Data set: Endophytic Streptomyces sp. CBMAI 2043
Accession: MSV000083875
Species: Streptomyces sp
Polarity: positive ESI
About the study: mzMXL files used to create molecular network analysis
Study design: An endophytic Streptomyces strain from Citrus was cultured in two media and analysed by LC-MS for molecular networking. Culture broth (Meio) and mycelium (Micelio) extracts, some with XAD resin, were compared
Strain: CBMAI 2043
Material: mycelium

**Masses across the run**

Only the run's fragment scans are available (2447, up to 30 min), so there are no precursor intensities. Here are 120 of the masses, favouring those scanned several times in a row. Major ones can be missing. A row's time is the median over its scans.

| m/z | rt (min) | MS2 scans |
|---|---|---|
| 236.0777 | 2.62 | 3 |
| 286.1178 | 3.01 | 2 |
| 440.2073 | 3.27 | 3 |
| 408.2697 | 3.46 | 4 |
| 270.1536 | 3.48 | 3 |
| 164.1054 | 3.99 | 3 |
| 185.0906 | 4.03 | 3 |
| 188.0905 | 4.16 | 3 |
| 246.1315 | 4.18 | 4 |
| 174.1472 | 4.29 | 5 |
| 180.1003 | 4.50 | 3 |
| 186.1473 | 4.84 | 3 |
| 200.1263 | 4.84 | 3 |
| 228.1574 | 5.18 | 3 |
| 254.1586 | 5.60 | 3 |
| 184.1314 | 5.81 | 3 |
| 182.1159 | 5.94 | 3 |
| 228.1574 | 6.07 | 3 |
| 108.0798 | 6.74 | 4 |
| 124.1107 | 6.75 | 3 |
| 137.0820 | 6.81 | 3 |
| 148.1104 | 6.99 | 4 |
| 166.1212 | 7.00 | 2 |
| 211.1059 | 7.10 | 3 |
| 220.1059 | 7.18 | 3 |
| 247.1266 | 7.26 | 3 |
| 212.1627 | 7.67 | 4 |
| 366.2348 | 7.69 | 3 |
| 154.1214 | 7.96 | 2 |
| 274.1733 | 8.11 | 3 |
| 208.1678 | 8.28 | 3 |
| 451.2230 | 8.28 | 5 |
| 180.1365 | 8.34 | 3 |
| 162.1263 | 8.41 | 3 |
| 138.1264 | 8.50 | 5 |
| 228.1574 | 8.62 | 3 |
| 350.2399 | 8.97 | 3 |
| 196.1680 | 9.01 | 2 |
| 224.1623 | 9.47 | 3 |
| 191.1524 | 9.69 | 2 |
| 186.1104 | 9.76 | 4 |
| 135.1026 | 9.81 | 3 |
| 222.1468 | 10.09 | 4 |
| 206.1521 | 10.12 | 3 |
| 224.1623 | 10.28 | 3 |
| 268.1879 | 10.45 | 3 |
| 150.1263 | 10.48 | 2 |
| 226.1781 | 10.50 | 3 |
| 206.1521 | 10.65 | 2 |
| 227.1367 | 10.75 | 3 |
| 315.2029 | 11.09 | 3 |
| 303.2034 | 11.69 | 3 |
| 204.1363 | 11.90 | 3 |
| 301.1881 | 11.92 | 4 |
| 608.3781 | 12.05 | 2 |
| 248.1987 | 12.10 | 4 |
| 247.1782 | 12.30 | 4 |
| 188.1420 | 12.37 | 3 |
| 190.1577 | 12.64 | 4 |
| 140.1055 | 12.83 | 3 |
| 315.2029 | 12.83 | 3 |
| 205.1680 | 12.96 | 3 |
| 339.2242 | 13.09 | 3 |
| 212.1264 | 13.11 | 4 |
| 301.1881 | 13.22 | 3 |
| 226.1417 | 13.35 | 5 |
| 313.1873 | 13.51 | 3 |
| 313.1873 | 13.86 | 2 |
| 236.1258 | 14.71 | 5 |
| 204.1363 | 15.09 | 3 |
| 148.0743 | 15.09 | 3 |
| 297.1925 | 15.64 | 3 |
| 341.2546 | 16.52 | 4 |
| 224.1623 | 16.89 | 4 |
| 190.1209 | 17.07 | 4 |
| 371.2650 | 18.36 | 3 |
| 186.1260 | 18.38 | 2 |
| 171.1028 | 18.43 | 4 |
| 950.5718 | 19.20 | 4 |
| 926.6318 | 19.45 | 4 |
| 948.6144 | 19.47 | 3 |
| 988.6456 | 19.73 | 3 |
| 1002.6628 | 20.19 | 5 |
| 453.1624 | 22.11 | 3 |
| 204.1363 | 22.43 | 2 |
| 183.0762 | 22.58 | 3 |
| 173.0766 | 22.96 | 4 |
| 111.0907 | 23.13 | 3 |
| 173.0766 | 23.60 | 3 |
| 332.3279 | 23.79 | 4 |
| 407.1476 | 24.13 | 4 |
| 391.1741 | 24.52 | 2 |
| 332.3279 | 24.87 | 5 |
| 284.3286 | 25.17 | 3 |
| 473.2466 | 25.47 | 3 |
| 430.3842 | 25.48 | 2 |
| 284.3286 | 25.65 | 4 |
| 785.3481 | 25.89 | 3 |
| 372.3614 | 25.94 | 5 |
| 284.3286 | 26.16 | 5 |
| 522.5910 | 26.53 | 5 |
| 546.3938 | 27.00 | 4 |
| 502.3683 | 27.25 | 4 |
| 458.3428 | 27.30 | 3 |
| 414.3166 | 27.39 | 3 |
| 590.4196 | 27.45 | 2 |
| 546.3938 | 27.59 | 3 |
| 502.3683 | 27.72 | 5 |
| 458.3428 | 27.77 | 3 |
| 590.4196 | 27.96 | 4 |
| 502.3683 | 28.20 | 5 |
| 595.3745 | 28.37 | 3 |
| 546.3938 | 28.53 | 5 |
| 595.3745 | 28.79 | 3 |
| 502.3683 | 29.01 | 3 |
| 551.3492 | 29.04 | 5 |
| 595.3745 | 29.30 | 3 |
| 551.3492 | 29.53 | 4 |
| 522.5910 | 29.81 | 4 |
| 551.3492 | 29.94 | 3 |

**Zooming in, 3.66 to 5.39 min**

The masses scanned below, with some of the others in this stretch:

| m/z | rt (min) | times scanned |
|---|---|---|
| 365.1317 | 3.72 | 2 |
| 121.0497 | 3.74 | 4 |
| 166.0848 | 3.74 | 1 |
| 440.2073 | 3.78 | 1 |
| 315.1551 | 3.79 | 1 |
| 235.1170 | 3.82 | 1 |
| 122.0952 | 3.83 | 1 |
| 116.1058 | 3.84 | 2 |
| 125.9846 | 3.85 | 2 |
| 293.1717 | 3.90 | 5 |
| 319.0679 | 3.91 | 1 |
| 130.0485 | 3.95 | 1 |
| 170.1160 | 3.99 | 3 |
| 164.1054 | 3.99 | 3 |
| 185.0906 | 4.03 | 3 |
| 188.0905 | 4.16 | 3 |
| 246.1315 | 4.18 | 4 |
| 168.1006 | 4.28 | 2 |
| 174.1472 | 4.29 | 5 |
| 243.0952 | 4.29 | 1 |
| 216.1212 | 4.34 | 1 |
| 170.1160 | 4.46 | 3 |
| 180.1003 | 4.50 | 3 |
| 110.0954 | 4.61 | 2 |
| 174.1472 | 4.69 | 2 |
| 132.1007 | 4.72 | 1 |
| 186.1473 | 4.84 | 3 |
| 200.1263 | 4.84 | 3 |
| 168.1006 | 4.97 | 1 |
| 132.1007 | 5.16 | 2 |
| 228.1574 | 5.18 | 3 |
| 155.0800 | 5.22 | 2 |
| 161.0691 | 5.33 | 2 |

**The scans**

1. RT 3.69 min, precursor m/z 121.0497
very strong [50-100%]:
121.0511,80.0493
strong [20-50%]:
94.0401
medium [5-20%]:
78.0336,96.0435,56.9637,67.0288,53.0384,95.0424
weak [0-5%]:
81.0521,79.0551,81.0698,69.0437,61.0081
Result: Composition C5H5N4+; not identified further.

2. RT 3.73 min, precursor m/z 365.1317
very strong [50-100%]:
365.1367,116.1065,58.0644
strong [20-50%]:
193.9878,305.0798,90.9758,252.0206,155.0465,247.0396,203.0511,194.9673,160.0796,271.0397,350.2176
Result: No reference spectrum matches. No confident formula. By mass alone: 58.0644 C3H8N+.

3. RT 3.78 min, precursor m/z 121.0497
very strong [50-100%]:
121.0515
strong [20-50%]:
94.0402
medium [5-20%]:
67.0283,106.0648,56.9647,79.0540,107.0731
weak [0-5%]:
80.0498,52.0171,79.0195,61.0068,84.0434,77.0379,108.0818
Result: [M+H]+ of C5H4N4; best candidate, uncertain: Purine, c1ncc2nc[nH]c2n1. A better scan would help confirm this.
Peak formulas, by exact mass: 67.0283 C3H3N2+ loss of C2H2N2 | 94.0402 C4H4N3+ loss of HCN | 121.0515 C5H5N4+ precursor
Ranked candidates for C5H4N4 [M+H]+: 0.67 Purine, c1ncc2nc[nH]c2n1 | 0.33 none of these

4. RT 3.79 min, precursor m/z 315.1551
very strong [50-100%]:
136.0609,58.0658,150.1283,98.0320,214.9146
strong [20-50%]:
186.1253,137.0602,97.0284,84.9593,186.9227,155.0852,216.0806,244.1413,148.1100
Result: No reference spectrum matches. No confident formula. By mass alone: 150.1283 C10H16N+, 58.0658 C3H8N+.

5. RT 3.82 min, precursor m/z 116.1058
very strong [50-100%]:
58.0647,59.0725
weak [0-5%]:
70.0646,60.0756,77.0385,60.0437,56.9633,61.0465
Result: Composition C6H14NO+; not identified further.
Peak formulas, by exact mass: 58.0647 C3H8N+ loss of C3H6O | 70.0646 C4H8N+ loss of C2H6O
Ranked candidates for C6H14NO [M]+: 0.36 Acetonyltrimethylammonium, CC(=O)C[N+](C)(C)C | 0.04 2-methoxyethenyl(trimethyl)azanium, COC=C[N+](C)(C)C | 0.03 trimethyl(prop-2-enoxy)azanium, C=CCO[N+](C)(C)C | 0.57 none of these

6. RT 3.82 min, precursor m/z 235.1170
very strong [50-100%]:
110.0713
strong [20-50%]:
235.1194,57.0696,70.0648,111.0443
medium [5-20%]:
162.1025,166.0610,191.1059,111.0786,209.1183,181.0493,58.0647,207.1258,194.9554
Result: Composition C11H15N4O2+; not identified further. Class: Carboxylic acids and derivatives.
Peak formulas, by exact mass: 57.0696 C4H9+ | 58.0647 C3H8N+ | 70.0648 C4H8N+ | 110.0713 C5H8N3+ | 111.0443 C6H7O2+ | 162.1025 C9H12N3+ loss of C2H3NO2 | 166.0610 C7H8N3O2+ loss of C4H7N | 235.1194 C11H15N4O2+ precursor

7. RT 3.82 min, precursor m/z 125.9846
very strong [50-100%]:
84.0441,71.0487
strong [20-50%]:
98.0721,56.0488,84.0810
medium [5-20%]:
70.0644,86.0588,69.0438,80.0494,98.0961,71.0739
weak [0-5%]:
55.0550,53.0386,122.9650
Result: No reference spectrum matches. No confident formula.

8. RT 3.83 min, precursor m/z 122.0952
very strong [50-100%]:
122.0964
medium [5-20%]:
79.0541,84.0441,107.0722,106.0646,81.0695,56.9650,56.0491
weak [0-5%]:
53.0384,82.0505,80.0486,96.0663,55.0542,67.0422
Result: Composition C8H12N+; not identified further.
Peak formulas, by exact mass: 53.0384 C4H5+ loss of C4H7N | 55.0542 C4H7+ loss of C4H5N | 56.0491 C3H6N+ loss of C5H6 | 79.0541 C6H7+ loss of C2H5N | 80.0486 C5H6N+ loss of C3H6 | 81.0695 C6H9+ loss of C2H3N | 106.0646 C7H8N+ loss of CH4 | 107.0722 C7H9N+• | 122.0964 C8H12N+ precursor

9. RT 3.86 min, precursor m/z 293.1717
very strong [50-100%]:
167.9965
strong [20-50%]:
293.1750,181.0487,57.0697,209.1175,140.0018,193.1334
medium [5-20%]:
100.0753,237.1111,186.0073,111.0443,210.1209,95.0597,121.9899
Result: Composition C17H25O4+; not identified further. A better scan would help confirm this. Much of the strong signal is not assigned to this ion.

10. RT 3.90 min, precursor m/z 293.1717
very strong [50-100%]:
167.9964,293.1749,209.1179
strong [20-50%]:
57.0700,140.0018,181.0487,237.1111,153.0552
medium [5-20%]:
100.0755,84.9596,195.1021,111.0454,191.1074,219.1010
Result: Tentative composition C17H25O4+. A better scan would help confirm this.
Peak formulas, by exact mass: 57.0700 C4H9+ | 153.0552 C8H9O3+ | 181.0487 C9H9O4+ | 191.1074 C12H15O2+ | 195.1021 C11H15O3+ loss of C6H10O | 209.1179 C12H17O3+ loss of C5H8O | 219.1010 C13H15O3+ loss of C4H10O | 237.1111 C13H17O4+ loss of C4H8 | 293.1749 C17H25O4+ precursor

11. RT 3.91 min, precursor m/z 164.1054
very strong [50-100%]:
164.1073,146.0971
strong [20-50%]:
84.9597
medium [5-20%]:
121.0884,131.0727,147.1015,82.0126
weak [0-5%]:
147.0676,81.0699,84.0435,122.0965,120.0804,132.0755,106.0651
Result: Likely formula C10H13NO ([M+H]+, ion C10H14NO+).
Peak formulas, by exact mass: 121.0884 C8H11N+• | 131.0727 C9H9N+• | 146.0971 C10H12N+ loss of H2O | 164.1073 C10H14NO+ precursor

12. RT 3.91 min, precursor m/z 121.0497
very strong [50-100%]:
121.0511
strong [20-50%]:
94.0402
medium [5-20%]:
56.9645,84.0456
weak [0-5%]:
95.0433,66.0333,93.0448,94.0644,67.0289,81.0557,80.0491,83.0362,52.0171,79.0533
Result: [M+H]+ of C5H4N4; best candidate, uncertain: Purine, c1ncc2nc[nH]c2n1.
Peak formulas, by exact mass: 66.0333 C4H4N+ loss of CHN3 | 67.0289 C3H3N2+ loss of C2H2N2 | 94.0402 C4H4N3+ loss of HCN | 121.0511 C5H5N4+ precursor
Ranked candidates for C5H4N4 [M+H]+: 0.67 Purine, c1ncc2nc[nH]c2n1 | 0.03 2,4,7,8-tetrazabicyclo[4.2.1]nona-1(8),2,4,6(9)-tetraene, C1=NC=Nc2cc1[nH]n2 | 0.30 none of these

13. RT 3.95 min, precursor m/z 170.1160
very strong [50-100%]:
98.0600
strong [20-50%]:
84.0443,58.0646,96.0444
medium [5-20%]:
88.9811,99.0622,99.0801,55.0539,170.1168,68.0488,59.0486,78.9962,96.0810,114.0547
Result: Composition C9H16NO2+; not identified further.
Peak formulas, by exact mass: 55.0539 C4H7+ | 58.0646 C3H8N+ | 59.0486 C3H7O+ | 68.0488 C4H6N+ | 84.0443 C4H6NO+ loss of C5H10O | 96.0444 C5H6NO+ loss of C4H10O | 96.0810 C6H10N+ loss of C3H6O2 | 98.0600 C5H8NO+ loss of C4H8O | 99.0801 C6H11O+ loss of C3H5NO | 114.0547 C5H8NO2+ loss of C4H8 | 170.1168 C9H16NO2+ precursor

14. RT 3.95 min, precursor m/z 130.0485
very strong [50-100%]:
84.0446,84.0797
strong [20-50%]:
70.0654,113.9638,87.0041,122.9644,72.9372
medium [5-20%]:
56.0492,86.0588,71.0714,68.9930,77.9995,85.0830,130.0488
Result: Composition C5H8NO3+; not identified further. Much of the strong signal is not assigned to this ion.

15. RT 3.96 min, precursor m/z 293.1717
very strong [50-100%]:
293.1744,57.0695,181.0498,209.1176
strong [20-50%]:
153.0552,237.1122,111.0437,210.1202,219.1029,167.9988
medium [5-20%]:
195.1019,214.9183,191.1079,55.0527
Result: Tentative composition C17H25O4+. A better scan would help confirm this.
Peak formulas, by exact mass: 57.0695 C4H9+ | 111.0437 C6H7O2+ | 153.0552 C8H9O3+ | 181.0498 C9H9O4+ | 195.1019 C11H15O3+ loss of C6H10O | 209.1176 C12H17O3+ loss of C5H8O | 219.1029 C13H15O3+ loss of C4H10O | 237.1122 C13H17O4+ loss of C4H8 | 293.1744 C17H25O4+ precursor

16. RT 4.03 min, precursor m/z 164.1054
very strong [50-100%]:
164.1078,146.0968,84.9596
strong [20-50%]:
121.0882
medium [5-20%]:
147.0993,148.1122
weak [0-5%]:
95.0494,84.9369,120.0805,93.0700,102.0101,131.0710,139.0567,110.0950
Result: Likely formula C10H13NO ([M+H]+, ion C10H14NO+).
Peak formulas, by exact mass: 93.0700 C7H9+ loss of C3H5NO | 95.0494 C6H7O+ loss of C4H7N | 120.0805 C8H10N+ loss of C2H4O | 121.0882 C8H11N+• | 146.0968 C10H12N+ loss of H2O | 164.1078 C10H14NO+ precursor

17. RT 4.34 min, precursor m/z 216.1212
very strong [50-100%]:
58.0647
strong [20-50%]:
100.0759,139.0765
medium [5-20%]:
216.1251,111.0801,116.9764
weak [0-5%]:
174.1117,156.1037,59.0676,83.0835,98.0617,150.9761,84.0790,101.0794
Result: Tentative composition C10H18NO4+. This spectrum alone may not be enough to confirm it.
Peak formulas, by exact mass: 58.0647 C3H8N+ | 100.0759 C5H10NO+ | 111.0801 C7H11O+ | 174.1117 C8H16NO3+ loss of C2H2O | 216.1251 C10H18NO4+ precursor
Ranked candidates for C10H17NO4 [M+H]+: 0.17 3-methyl-2-(4-oxopentanoylamino)butanoic acid, CC(=O)CCC(=O)NC(C(=O)O)C(C)C | 0.83 none of these

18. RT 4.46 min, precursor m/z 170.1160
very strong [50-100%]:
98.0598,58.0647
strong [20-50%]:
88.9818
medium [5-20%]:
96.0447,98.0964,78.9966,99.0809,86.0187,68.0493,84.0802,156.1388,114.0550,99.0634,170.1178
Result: Composition C9H16NO2+; not identified further.
Peak formulas, by exact mass: 58.0647 C3H8N+ | 68.0493 C4H6N+ | 84.0802 C5H10N+ loss of C4H6O2 | 96.0447 C5H6NO+ loss of C4H10O | 98.0598 C5H8NO+ loss of C4H8O | 98.0964 C6H12N+ loss of C3H4O2 | 99.0809 C6H11O+ loss of C3H5NO | 114.0550 C5H8NO2+ loss of C4H8 | 170.1178 C9H16NO2+ precursor

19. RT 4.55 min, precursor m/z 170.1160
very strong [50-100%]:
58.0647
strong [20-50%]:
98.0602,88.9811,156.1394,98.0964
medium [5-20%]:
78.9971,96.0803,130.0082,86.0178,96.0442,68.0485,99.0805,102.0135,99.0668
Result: Likely formula C9H15NO2 ([M+H]+, ion C9H16NO2+).
Peak formulas, by exact mass: 58.0647 C3H8N+ | 68.0485 C4H6N+ | 96.0442 C5H6NO+ loss of C4H10O | 96.0803 C6H10N+ loss of C3H6O2 | 98.0602 C5H8NO+ loss of C4H8O | 98.0964 C6H12N+ loss of C3H4O2 | 99.0805 C6H11O+ loss of C3H5NO

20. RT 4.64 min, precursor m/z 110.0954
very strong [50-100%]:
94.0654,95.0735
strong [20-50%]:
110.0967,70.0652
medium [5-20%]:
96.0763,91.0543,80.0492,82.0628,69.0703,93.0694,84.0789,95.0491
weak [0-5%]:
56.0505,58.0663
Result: Likely formula C7H11N ([M+H]+, ion C7H12N+).
Peak formulas, by exact mass: 69.0703 C5H9+ loss of C2H3N | 70.0652 C4H8N+ loss of C3H4 | 80.0492 C5H6N+ loss of C2H6 | 93.0694 C7H9+ loss of NH3 | 94.0654 C6H8N+ loss of CH4 | 110.0967 C7H12N+ precursor
Ranked candidates for C7H11N [M+H]+: 0.13 2,3,5-trimethyl-3H-pyrrole, CC1=CC(C)C(C)=N1 | 0.87 none of these

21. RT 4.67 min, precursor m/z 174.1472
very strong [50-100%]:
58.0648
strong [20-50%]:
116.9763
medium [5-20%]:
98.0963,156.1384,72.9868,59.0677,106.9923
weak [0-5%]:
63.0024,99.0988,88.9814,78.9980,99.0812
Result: Likely formula C9H19NO2 ([M+H]+, ion C9H20NO2+).
Peak formulas, by exact mass: 58.0648 C3H8N+ | 98.0963 C6H12N+ loss of C3H8O2 | 156.1384 C9H18NO+ loss of H2O

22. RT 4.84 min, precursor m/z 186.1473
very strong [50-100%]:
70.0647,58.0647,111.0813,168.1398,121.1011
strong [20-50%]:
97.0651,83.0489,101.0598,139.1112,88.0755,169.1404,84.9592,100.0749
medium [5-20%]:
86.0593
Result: Composition C10H20NO2+; not identified further.
Peak formulas, by exact mass: 58.0647 C3H8N+ | 70.0647 C4H8N+ | 83.0489 C5H7O+ | 86.0593 C4H8NO+ | 88.0755 C4H10NO+ loss of C6H10O | 97.0651 C6H9O+ loss of C4H11NO | 100.0749 C5H10NO+ loss of C5H10O | 101.0598 C5H9O2+ loss of C5H11N | 111.0813 C7H11O+ loss of C3H9NO | 121.1011 C9H13+ | 139.1112 C9H15O+ loss of CH5NO

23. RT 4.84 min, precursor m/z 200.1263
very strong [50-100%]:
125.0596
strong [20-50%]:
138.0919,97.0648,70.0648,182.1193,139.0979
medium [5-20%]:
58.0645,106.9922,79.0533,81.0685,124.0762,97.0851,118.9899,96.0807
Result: Composition C10H18NO3+; not identified further.
Peak formulas, by exact mass: 58.0645 C3H8N+ | 70.0648 C4H8N+ | 96.0807 C6H10N+ | 97.0648 C6H9O+ | 124.0762 C7H10NO+ loss of C3H8O2 | 125.0596 C7H9O2+ loss of C3H9NO | 138.0919 C8H12NO+ loss of C2H6O2
Ranked candidates for C10H17NO3 [M+H]+: 0.07 Tussilagine, COC(=O)C1C2CCCN2CC1(C)O | 0.04 Eprenetapopt, COCC1(CO)C(=O)C2CCN1CC2 | 0.89 none of these

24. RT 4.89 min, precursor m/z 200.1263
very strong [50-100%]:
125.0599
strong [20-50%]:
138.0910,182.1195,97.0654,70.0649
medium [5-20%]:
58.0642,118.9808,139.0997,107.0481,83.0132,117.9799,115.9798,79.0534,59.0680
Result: Likely formula C10H17NO3 ([M+H]+, ion C10H18NO3+).
Peak formulas, by exact mass: 58.0642 C3H8N+ | 70.0649 C4H8N+ | 79.0534 C6H7+ | 83.0132 C4H3O2+ | 97.0654 C6H9O+ | 125.0599 C7H9O2+ loss of C3H9NO | 138.0910 C8H12NO+ loss of C2H6O2

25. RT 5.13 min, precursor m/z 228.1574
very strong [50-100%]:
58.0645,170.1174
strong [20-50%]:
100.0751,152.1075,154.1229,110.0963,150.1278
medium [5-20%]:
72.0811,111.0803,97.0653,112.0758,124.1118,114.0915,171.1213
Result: Likely formula C12H21NO3 ([M+H]+, ion C12H22NO3+).
Peak formulas, by exact mass: 58.0645 C3H8N+ | 72.0811 C4H10N+ | 97.0653 C6H9O+ | 100.0751 C5H10NO+ | 110.0963 C7H12N+ | 111.0803 C7H11O+ | 112.0758 C6H10NO+ | 114.0915 C6H12NO+ | 124.1118 C8H14N+ | 150.1278 C10H16N+ loss of C2H6O3 | 152.1075 C9H14NO+ loss of C3H8O2 | 154.1229 C9H16NO+ loss of C3H6O2 | 170.1174 C9H16NO2+ loss of C3H6O

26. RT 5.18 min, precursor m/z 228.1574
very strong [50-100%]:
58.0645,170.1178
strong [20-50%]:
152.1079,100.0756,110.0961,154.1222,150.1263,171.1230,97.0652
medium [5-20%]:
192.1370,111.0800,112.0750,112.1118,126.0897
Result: Likely formula C12H21NO3 ([M+H]+, ion C12H22NO3+).
Peak formulas, by exact mass: 58.0645 C3H8N+ | 97.0652 C6H9O+ | 100.0756 C5H10NO+ | 110.0961 C7H12N+ | 111.0800 C7H11O+ | 112.0750 C6H10NO+ | 112.1118 C7H14N+ | 152.1079 C9H14NO+ loss of C3H8O2 | 154.1222 C9H16NO+ loss of C3H6O2 | 170.1178 C9H16NO2+ loss of C3H6O

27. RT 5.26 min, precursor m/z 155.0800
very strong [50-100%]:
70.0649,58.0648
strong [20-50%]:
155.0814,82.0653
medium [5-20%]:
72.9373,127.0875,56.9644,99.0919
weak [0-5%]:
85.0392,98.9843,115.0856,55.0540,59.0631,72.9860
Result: Composition C7H11N2O2+; not identified further. A better scan would help confirm this.
Peak formulas, by exact mass: 55.0540 C4H7+ | 58.0648 C3H8N+ loss of C4H3NO2 | 70.0649 C4H8N+ loss of C3H3NO2 | 82.0653 C5H8N+ loss of C2H3NO2 | 85.0392 C3H5N2O+ loss of C4H6O | 99.0919 C5H11N2+ loss of C2O2 | 127.0875 C6H11N2O+ loss of CO | 155.0814 C7H11N2O2+ precursor
Ranked candidates for C7H10N2O2 [M+H]+: 0.31 Cyclo-prolylglycine, O=C1NCC(=O)N2CCCC12 | 0.05 3-prop-2-enylpiperazine-2,5-dione, C=CCC1NC(=O)CNC1=O | 0.03 3-propan-2-ylidenepiperazine-2,5-dione, CC(C)=C1NC(=O)CNC1=O | 0.61 none of these

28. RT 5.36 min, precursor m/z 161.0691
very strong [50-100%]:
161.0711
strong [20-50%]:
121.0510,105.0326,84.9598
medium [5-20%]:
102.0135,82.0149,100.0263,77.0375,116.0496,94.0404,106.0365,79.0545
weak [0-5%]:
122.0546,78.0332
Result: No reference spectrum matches. No confident formula. Losses from the precursor: CH3NO to 116.0496. By mass alone: 121.0510 C5H5N4+, 116.0496 C8H6N+, 79.0545 C6H7+, 78.0332 C5H4N+.

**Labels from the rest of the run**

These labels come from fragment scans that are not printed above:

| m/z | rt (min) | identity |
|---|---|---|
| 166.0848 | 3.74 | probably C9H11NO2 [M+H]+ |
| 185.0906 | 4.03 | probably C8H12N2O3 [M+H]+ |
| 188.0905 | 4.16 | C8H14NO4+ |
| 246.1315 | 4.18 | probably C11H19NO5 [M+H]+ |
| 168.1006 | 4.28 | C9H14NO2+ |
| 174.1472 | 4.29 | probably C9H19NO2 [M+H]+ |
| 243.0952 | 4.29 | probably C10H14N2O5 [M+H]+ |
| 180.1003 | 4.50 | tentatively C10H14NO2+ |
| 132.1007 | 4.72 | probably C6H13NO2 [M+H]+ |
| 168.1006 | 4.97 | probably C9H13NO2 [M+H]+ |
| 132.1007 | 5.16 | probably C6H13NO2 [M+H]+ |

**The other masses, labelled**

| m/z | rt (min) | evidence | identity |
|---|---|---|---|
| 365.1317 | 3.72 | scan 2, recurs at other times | no label (perhaps background, or a peak's tail) |
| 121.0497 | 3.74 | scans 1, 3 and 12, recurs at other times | tentatively Purine, C5H4N4 [M+H]+ (perhaps background, or a peak's tail) |
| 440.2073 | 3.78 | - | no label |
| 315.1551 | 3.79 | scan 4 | no label |
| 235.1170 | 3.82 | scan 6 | C11H15N4O2+ |
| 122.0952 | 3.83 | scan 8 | C8H12N+ |
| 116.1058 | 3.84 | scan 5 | C6H14NO+ |
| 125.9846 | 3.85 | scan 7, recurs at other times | no label (perhaps background, or a peak's tail) |
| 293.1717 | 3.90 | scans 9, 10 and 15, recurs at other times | probably C17H25O4+ (the spectrum may be mixed) (perhaps background, or a peak's tail) |
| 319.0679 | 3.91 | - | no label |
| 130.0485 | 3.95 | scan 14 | probably C5H8NO3+ (the spectrum may be mixed) |
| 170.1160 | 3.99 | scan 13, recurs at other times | C9H16NO2+ (perhaps background, or a peak's tail) |
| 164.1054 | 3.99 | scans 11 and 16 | probably C10H13NO [M+H]+ |
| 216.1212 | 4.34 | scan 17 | tentatively C10H18NO4+ |
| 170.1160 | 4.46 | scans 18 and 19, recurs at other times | probably C9H15NO2 [M+H]+ (perhaps background, or a peak's tail) |
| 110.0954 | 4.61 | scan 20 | probably C7H11N [M+H]+ |
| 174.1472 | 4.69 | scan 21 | probably C9H19NO2 [M+H]+ |
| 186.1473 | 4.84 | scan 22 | C10H20NO2+ |
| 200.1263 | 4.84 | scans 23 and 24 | probably C10H17NO3 [M+H]+ |
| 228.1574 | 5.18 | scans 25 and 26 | probably C12H21NO3 [M+H]+ |
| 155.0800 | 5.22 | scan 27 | probably C7H11N2O2+ |
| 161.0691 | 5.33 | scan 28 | no label |